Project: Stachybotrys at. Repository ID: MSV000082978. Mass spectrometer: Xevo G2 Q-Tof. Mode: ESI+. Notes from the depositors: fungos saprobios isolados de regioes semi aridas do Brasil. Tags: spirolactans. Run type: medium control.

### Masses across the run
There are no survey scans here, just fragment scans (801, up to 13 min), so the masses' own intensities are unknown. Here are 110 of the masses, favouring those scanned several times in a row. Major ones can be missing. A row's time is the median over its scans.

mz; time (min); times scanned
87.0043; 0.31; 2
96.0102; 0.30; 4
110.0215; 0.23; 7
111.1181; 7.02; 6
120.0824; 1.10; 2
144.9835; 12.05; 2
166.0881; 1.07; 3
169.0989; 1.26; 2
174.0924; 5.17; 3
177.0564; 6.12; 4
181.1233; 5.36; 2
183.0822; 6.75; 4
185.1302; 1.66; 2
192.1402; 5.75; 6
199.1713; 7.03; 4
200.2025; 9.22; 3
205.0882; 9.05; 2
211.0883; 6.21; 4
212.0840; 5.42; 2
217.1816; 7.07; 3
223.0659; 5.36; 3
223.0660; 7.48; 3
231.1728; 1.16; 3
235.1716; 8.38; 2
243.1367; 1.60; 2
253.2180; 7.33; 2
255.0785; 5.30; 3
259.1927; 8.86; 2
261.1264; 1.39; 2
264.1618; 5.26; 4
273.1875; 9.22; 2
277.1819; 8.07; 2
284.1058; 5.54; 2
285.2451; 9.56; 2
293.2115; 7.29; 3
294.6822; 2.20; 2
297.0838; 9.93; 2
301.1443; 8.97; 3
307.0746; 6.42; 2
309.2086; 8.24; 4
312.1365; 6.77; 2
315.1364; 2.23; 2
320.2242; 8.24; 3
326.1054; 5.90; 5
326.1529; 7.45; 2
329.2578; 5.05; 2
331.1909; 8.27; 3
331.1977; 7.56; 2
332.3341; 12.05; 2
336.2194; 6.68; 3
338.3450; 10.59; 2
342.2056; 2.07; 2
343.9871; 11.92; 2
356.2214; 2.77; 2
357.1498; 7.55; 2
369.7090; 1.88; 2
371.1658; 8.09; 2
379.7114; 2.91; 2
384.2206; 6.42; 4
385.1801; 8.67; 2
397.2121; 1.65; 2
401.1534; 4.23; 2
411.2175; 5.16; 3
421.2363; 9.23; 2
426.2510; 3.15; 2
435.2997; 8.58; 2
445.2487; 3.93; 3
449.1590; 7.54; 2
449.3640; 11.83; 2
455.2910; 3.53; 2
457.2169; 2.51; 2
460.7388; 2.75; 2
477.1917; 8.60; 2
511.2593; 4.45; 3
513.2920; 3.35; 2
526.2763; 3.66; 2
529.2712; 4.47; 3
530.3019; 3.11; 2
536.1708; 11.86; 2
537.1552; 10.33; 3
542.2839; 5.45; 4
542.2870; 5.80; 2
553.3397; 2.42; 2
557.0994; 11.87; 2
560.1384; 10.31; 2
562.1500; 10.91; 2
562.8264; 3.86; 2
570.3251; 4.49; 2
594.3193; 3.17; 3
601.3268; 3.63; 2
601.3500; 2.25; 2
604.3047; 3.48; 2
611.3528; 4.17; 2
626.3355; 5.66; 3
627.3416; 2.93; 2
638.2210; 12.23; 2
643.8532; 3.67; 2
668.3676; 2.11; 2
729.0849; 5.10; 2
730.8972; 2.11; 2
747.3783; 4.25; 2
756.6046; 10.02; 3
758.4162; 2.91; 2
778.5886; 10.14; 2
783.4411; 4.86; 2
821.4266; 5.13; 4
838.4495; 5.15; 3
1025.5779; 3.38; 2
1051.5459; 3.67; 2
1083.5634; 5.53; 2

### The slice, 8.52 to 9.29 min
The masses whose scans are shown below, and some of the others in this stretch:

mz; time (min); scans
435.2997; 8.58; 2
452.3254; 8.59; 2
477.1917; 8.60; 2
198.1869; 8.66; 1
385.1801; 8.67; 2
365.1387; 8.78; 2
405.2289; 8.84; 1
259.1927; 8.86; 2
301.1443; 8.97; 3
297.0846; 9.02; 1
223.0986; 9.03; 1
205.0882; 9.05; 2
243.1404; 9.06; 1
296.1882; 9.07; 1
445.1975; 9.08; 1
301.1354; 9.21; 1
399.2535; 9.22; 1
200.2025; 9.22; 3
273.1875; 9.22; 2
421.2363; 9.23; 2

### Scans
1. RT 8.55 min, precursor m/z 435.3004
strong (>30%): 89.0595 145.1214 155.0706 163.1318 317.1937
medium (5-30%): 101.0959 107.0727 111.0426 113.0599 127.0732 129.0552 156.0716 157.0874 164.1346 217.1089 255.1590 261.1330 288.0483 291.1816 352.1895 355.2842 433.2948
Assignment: Tentatively Bis[2-(2-butoxyethoxy)ethyl] hexandioate, CCCCOCCOCCOC(=O)CCCCC(=O)OCCOCCOCCCC (C22H42O8, [M+H]+).
Peak assignments:
- 89.0595: C4H9O2+
- 101.0959: C6H13O+
- 113.0599: C6H9O2+
- 129.0552: C6H9O3+
- 145.1214: C8H17O2+
- 155.0706: C8H11O3+
- 163.1318: C8H19O3+
- 261.1330: C12H21O6+
- 291.1816: C14H27O6+
- 317.1937: C16H29O6+
- 355.2842: C21H39O4+ (CH4O4 lost)
Structure candidates for C22H42O8 [M+H]+, most likely first:
- Bis[2-(2-butoxyethoxy)ethyl] hexandioate, CCCCOCCOCCOC(=O)CCCCC(=O)OCCOCCOCCCC, p=63%
- bis[2-[2-(2-methylpropoxy)ethoxy]ethyl] hexanedioate, CC(C)COCCOCCOC(=O)CCCCC(=O)OCCOCCOCC(C)C, p=8%
- bis[2-(2-butoxyethoxy)ethyl] 2-propylpropanedioate, CCCCOCCOCCOC(=O)C(CCC)C(=O)OCCOCCOCCCC, p=4%
- bis[2-(2-butoxyethoxy)ethyl] 3-methylpentanedioate, CCCCOCCOCCOC(=O)CC(C)CC(=O)OCCOCCOCCCC, p=3%
- other, p=22%

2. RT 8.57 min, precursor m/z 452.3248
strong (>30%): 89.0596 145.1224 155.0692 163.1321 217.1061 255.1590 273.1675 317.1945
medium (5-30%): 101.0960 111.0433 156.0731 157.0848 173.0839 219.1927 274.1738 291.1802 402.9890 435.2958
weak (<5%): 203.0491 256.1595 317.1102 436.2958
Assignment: Comes out with scan 1, and together they fit one molecule, C22H42O8, as [M+H]+ there and [M+NH4]+ here. Tentatively Bis[2-(2-butoxyethoxy)ethyl] hexandioate, CCCCOCCOCCOC(=O)CCCCC(=O)OCCOCCOCCCC (C22H42O8, [M+NH4]+).
Peak assignments:
- 89.0596: C4H9O2+
- 101.0960: C6H13O+
- 111.0433: C6H7O2+
- 145.1224: C8H17O2+
- 155.0692: C8H11O3+
- 157.0848: C8H13O3+
- 163.1321: C8H19O3+
- 217.1061: C10H17O5+
- 291.1802: C14H27O6+
- 435.2958: C22H43O8+ (NH3 lost)
Structure candidates for C22H42O8 [M+NH4]+, most likely first:
- Bis[2-(2-butoxyethoxy)ethyl] hexandioate, CCCCOCCOCCOC(=O)CCCCC(=O)OCCOCCOCCCC, p=69%
- bis[2-[2-(2-methylpropoxy)ethoxy]ethyl] hexanedioate, CC(C)COCCOCCOC(=O)CCCCC(=O)OCCOCCOCC(C)C, p=7%
- bis[2-(2-butoxyethoxy)ethyl] 3-methylpentanedioate, CCCCOCCOCCOC(=O)CC(C)CC(=O)OCCOCCOCCCC, p=3%
- other, p=21%

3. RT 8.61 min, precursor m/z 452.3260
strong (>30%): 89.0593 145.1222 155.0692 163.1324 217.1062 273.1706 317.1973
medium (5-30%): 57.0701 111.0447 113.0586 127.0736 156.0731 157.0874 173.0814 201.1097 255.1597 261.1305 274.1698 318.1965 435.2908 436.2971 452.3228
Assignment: Comes out with scan 1, and together they fit one molecule, C22H42O8, as [M+H]+ there and [M+NH4]+ here. Tentatively Bis[2-(2-butoxyethoxy)ethyl] hexandioate, CCCCOCCOCCOC(=O)CCCCC(=O)OCCOCCOCCCC (C22H42O8, [M+NH4]+).
Peak assignments:
- 57.0701: C4H9+
- 89.0593: C4H9O2+
- 111.0447: C6H7O2+
- 113.0586: C6H9O2+
- 145.1222: C8H17O2+
- 155.0692: C8H11O3+
- 157.0874: C11H11N+•
- 163.1324: C8H19O3+
- 173.0814: C8H13O4+
- 217.1062: C10H17O5+
- 452.3228: C22H46NO8+ (precursor)
Structure candidates for C22H42O8 [M+NH4]+, most likely first:
- Bis[2-(2-butoxyethoxy)ethyl] hexandioate, CCCCOCCOCCOC(=O)CCCCC(=O)OCCOCCOCCCC, p=69%
- bis[2-[2-(2-methylpropoxy)ethoxy]ethyl] hexanedioate, CC(C)COCCOCCOC(=O)CCCCC(=O)OCCOCCOCC(C)C, p=7%
- bis[2-(2-butoxyethoxy)ethyl] 3-methylpentanedioate, CCCCOCCOCCOC(=O)CC(C)CC(=O)OCCOCCOCCCC, p=3%
- other, p=21%

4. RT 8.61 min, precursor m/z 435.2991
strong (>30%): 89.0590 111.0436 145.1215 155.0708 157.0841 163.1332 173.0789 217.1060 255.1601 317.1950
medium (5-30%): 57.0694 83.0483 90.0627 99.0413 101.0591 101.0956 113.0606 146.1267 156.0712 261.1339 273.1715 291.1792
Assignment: Formula C22H42O8, ion [M+H]+. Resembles Bis[2-(2-butoxyethoxy)ethyl] hexandioate (CCCCOCCOCCOC(=O)CCCCC(=O)OCCOCCOCCCC) but not peak for peak; possibly an isomer.
Peak assignments:
- 57.0694: C4H9+
- 83.0483: C5H7O+
- 89.0590: C4H9O2+
- 101.0956: C6H13O+
- 111.0436: C6H7O2+
- 113.0606: C6H9O2+
- 145.1215: C8H17O2+
- 155.0708: C8H11O3+
- 163.1332: C8H19O3+
- 217.1060: C10H17O5+
- 261.1339: C12H21O6+
- 317.1950: C16H29O6+

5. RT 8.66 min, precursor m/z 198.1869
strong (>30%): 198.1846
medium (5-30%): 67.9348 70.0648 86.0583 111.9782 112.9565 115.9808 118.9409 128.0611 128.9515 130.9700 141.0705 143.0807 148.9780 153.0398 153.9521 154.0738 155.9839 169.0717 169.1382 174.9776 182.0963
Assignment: Ion formula probably C12H24NO+.

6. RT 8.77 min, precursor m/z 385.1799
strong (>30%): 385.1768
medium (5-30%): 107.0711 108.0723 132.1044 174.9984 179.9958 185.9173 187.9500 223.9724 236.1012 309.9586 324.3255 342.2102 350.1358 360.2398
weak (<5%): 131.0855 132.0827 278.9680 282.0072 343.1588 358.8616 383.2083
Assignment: Ion formula probably C21H25N2O5+.

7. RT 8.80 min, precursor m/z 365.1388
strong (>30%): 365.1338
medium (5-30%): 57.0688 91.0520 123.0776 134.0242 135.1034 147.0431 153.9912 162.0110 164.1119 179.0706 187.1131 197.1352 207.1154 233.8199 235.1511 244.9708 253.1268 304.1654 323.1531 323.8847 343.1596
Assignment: Ion formula probably C20H22NaO5+.

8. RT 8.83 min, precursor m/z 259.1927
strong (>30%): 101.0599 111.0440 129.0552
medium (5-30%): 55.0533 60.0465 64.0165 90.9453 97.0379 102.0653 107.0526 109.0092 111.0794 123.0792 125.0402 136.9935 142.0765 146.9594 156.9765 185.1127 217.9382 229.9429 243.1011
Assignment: Tentatively dibutyladipate, CCCCOC(=O)CCCCC(=O)OCCCC (C14H26O4, [M+H]+). Class: Fatty Acyls.
Peak assignments:
- 55.0533: C4H7+
- 101.0599: C5H9O2+
- 111.0440: C6H7O2+
- 111.0794: C7H11O+
- 129.0552: C6H9O3+
Structure candidates for C14H26O4 [M+H]+, most likely first:
- dibutyladipate, CCCCOC(=O)CCCCC(=O)OCCCC, p=58%
- Diisobutyl adipate, CC(C)COC(=O)CCCCC(=O)OCC(C)C, p=12%
- 1-O-butyl 6-O-(2-methylpropyl) hexanedioate, CCCCOC(=O)CCCCC(=O)OCC(C)C, p=5%
- other, p=25%

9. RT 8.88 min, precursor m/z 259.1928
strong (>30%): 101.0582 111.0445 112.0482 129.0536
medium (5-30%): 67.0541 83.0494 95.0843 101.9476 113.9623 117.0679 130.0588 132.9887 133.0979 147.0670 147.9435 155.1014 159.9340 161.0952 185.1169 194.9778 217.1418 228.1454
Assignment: [M+H]+ of C14H26O4; probably dibutyladipate, CCCCOC(=O)CCCCC(=O)OCCCC or a near isomer. Class: Fatty Acyls.
Peak assignments:
- 67.0541: C5H7+
- 83.0494: C5H7O+
- 95.0843: C7H11+
- 111.0445: C6H7O2+
- 129.0536: C6H9O3+
- 161.0952: C11H13O+
- 185.1169: C10H17O3+ (C4H10O lost)
- 217.1418: C11H21O4+ (C3H6 lost)
Structure candidates for C14H26O4 [M+H]+, most likely first:
- dibutyladipate, CCCCOC(=O)CCCCC(=O)OCCCC, p=43%
- 1-O-butyl 6-O-(2-methylpropyl) hexanedioate, CCCCOC(=O)CCCCC(=O)OCC(C)C, p=10%
- Diisobutyl adipate, CC(C)COC(=O)CCCCC(=O)OCC(C)C, p=6%
- 6-octoxy-6-oxohexanoic acid, CCCCCCCCOC(=O)CCCCC(=O)O, p=5%
- dibutyl 3-methylpentanedioate, CCCCOC(=O)CC(C)CC(=O)OCCCC, p=4%
- other, p=32%

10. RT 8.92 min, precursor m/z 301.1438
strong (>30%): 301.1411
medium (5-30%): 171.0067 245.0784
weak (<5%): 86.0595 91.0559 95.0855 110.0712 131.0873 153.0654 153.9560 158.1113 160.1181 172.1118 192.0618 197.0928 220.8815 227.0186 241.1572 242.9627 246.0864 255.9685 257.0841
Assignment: Tentatively Dibutyl phthalate, CCCCOC(=O)c1ccccc1C(=O)OCCCC or a related isomer (C16H22O4, [M+Na]+).

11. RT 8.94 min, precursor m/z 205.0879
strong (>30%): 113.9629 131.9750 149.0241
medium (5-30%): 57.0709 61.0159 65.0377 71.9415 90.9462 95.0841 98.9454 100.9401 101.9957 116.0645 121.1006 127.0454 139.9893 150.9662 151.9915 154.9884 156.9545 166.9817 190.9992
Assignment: Ion formula probably C12H13O3+. Some main peaks are unassigned, so the spectrum may be mixed.

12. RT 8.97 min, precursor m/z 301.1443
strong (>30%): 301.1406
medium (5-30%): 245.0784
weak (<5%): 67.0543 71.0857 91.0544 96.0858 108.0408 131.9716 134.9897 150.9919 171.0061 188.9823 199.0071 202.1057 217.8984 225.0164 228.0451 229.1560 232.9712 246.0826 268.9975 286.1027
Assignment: Tentatively Dibutyl phthalate, CCCCOC(=O)c1ccccc1C(=O)OCCCC or a related isomer (C16H22O4, [M+Na]+). Class: Benzene and substituted derivatives.
Peak assignments:
- 67.0543: C5H7+
- 71.0857: C5H11+
- 91.0544: C7H7+
- 229.1560: C14H22NaO+ (C2O3 lost)
- 245.0784: C12H14NaO4+ (C4H8 lost)
- 301.1406: C16H22NaO4+ (precursor)

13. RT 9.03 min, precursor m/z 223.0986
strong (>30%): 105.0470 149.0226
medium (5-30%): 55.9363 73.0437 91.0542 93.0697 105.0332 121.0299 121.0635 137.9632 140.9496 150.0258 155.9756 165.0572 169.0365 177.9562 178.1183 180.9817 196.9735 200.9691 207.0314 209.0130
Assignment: Ion C12H15O4+, likely [M+H]+ of C12H14O4; structure open. Some main peaks are unassigned, so the spectrum may be mixed.

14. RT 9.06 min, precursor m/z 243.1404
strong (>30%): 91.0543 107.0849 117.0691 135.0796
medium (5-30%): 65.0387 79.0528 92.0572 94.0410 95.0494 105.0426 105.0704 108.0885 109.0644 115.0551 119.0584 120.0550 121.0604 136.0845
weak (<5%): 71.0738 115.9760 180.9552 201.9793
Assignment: The ion is C16H19O2+.
Peak assignments:
- 65.0387: C5H5+
- 91.0543: C7H7+
- 95.0494: C6H7O+
- 105.0704: C8H9+
- 107.0849: C8H11+
- 109.0644: C7H9O+
- 115.0551: C9H7+
- 117.0691: C9H9+
- 135.0796: C9H11O+

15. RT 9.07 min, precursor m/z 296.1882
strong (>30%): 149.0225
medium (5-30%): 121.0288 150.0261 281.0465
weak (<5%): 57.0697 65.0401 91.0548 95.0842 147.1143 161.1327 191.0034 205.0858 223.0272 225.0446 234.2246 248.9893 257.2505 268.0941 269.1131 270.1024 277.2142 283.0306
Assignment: Tentatively Dibutyl phthalate, CCCCOC(=O)c1ccccc1C(=O)OCCCC or a related isomer (C16H22O4, [M+NH4]+). Class: Benzene and substituted derivatives.
Peak assignments:
- 57.0697: C4H9+
- 91.0548: C7H7+
- 121.0288: C7H5O2+
- 149.0225: C8H5O3+
Structure candidates for C16H22O4 [M+NH4]+, most likely first:
- Dibutyl phthalate, CCCCOC(=O)c1ccccc1C(=O)OCCCC, p=35%
- Octyl hydrogen phthalate, CCCCCCCCOC(=O)c1ccccc1C(=O)O, p=8%
- Diisobutyl phthalate, CC(C)COC(=O)c1ccccc1C(=O)OCC(C)C, p=7%
- Butyl isobutyl phthalate, CCCCOC(=O)c1ccccc1C(=O)OCC(C)C, p=6%
- other, p=44%

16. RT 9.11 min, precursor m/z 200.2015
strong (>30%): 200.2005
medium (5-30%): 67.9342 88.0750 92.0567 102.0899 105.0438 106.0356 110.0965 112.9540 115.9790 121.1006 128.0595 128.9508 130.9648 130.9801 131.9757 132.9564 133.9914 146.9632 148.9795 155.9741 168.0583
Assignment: Ion formula probably C12H26NO+. This scan alone may not settle the call. Some main peaks are unassigned, so the spectrum may be mixed.

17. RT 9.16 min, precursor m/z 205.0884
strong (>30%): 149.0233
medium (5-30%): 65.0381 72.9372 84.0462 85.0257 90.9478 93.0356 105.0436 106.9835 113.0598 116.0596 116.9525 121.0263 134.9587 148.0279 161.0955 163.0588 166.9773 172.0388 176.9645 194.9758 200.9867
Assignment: The ion is C12H13O3+.
Peak assignments:
- 65.0381: C5H5+
- 113.0598: C6H9O2+ (C6H4O lost)
- 149.0233: C8H5O3+ (C4H8 lost)
- 161.0955: C11H13O+ (CO2 lost)
Structure candidates for C12H14O4 [M+H-H2O]+, most likely first:
- Monobutyl phthalate, CCCCOC(=O)c1ccccc1C(=O)O, p=22%
- other, p=78%

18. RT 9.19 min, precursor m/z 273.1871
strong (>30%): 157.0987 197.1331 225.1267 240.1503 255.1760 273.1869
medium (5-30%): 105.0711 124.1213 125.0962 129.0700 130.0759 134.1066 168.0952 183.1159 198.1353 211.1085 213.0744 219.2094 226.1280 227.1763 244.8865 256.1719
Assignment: Formula: undetermined. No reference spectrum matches.

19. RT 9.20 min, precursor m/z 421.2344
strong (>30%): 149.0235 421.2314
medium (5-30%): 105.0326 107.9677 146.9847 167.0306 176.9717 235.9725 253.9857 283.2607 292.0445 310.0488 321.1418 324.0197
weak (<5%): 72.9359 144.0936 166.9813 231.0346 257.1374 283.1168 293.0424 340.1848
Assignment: Ion formula probably C18H39NaO7P+. This scan alone may not settle the call.

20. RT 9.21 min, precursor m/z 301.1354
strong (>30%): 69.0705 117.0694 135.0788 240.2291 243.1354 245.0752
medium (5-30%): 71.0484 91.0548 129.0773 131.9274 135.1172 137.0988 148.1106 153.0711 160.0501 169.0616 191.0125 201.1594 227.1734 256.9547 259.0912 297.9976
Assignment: Fragments with one fitting formula: 135.1172 C10H15+, 117.0694 C9H9+, 91.0548 C7H7+, 69.0705 C5H9+. Formula: undetermined. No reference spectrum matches.

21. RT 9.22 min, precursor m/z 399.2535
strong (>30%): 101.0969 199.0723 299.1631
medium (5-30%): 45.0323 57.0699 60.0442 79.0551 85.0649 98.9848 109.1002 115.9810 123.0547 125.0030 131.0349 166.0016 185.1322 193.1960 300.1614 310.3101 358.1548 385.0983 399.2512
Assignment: Tentatively Tri(butoxyethyl)phosphate, CCCCOCCOP(=O)(OCCOCCCC)OCCOCCCC (C18H39O7P, [M+H]+). Class: Organic phosphoric acids and derivatives.
Peak assignments:
- 45.0323: C2H5O+
- 57.0699: C4H9+
- 79.0551: C6H7+
- 85.0649: C5H9O+
- 98.9848: H4O4P+
- 101.0969: C6H13O+
- 109.1002: C8H13+
- 131.0349: C5H7O4+
- 185.1322: C14H17+
- 193.1960: C14H25+
- 199.0723: C6H16O5P+
- 299.1631: C12H28O6P+
- 399.2512: C18H40O7P+ (precursor)
Structure candidates for C18H39O7P [M+H]+, most likely first:
- Tri(butoxyethyl)phosphate, CCCCOCCOP(=O)(OCCOCCCC)OCCOCCCC, p=58%
- tris[1-(2-methylpropoxy)ethyl] phosphate, CC(C)COC(C)OP(=O)(OC(C)OCC(C)C)OC(C)OCC(C)C, p=3%
- other, p=39%

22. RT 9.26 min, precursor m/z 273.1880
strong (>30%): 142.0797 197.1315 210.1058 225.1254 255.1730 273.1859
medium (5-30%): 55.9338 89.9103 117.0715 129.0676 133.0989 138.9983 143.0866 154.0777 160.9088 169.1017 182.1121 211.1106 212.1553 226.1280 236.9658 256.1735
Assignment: Tentatively Galaxolidone, CC1COC(=O)c2cc3c(cc21)C(C)(C)C(C)C3(C)C (C18H24O2, [M+H]+).

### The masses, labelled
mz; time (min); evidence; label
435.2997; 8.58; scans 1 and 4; tentatively Bis[2-(2-butoxyethoxy)ethyl] hexandioate, C22H42O8 [M+H]+, usually a lab contaminant
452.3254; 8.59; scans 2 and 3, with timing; probably [M+NH4]+ of the molecule that gives 435.2997 (tentatively Bis[2-(2-butoxyethoxy)ethyl] hexandioate), usually a lab contaminant
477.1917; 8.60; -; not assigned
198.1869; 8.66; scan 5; tentatively C12H24NO+
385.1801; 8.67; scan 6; tentatively C21H25N2O5+
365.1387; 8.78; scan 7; tentatively C20H22NaO5+
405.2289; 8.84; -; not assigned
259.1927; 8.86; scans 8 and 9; likely dibutyladipate or an isomer, C14H26O4 [M+H]+, usually a lab contaminant
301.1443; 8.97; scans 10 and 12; tentatively Dibutyl phthalate or an isomer, C16H22O4 [M+Na]+, usually a lab contaminant
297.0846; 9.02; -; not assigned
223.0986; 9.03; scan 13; probably C12H14O4 [M+H]+ (the spectrum may be mixed)
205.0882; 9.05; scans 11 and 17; tentatively C12H13O3+ (the spectrum may be mixed)
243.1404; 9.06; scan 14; C16H19O2+
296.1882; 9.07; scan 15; tentatively Dibutyl phthalate or an isomer, C16H22O4 [M+NH4]+, usually a lab contaminant
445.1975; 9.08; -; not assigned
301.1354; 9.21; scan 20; not assigned
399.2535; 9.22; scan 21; tentatively Tri(butoxyethyl)phosphate, C18H39O7P [M+H]+, usually a lab contaminant
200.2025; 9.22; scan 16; tentatively C12H26NO+ (the spectrum may be mixed)
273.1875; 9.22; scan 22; tentatively Galaxolidone, C18H24O2 [M+H]+, usually a lab contaminant
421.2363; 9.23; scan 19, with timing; probably [M+Na]+ of the molecule that gives 399.2535 (tentatively Tri(butoxyethyl)phosphate), usually a lab contaminant

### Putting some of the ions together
- At 8.58 min, 2 masses probably come from one molecule, tentatively Bis[2-(2-butoxyethoxy)ethyl] hexandioate (C22H42O8), usually a lab contaminant: 435.2997 [M+H]+ and 452.3254 [M+NH4]+.
- At 9.22 min, 2 masses probably come from one molecule, tentatively Tri(butoxyethyl)phosphate (C18H39O7P), usually a lab contaminant: 399.2535 [M+H]+ and 421.2363 [M+Na]+.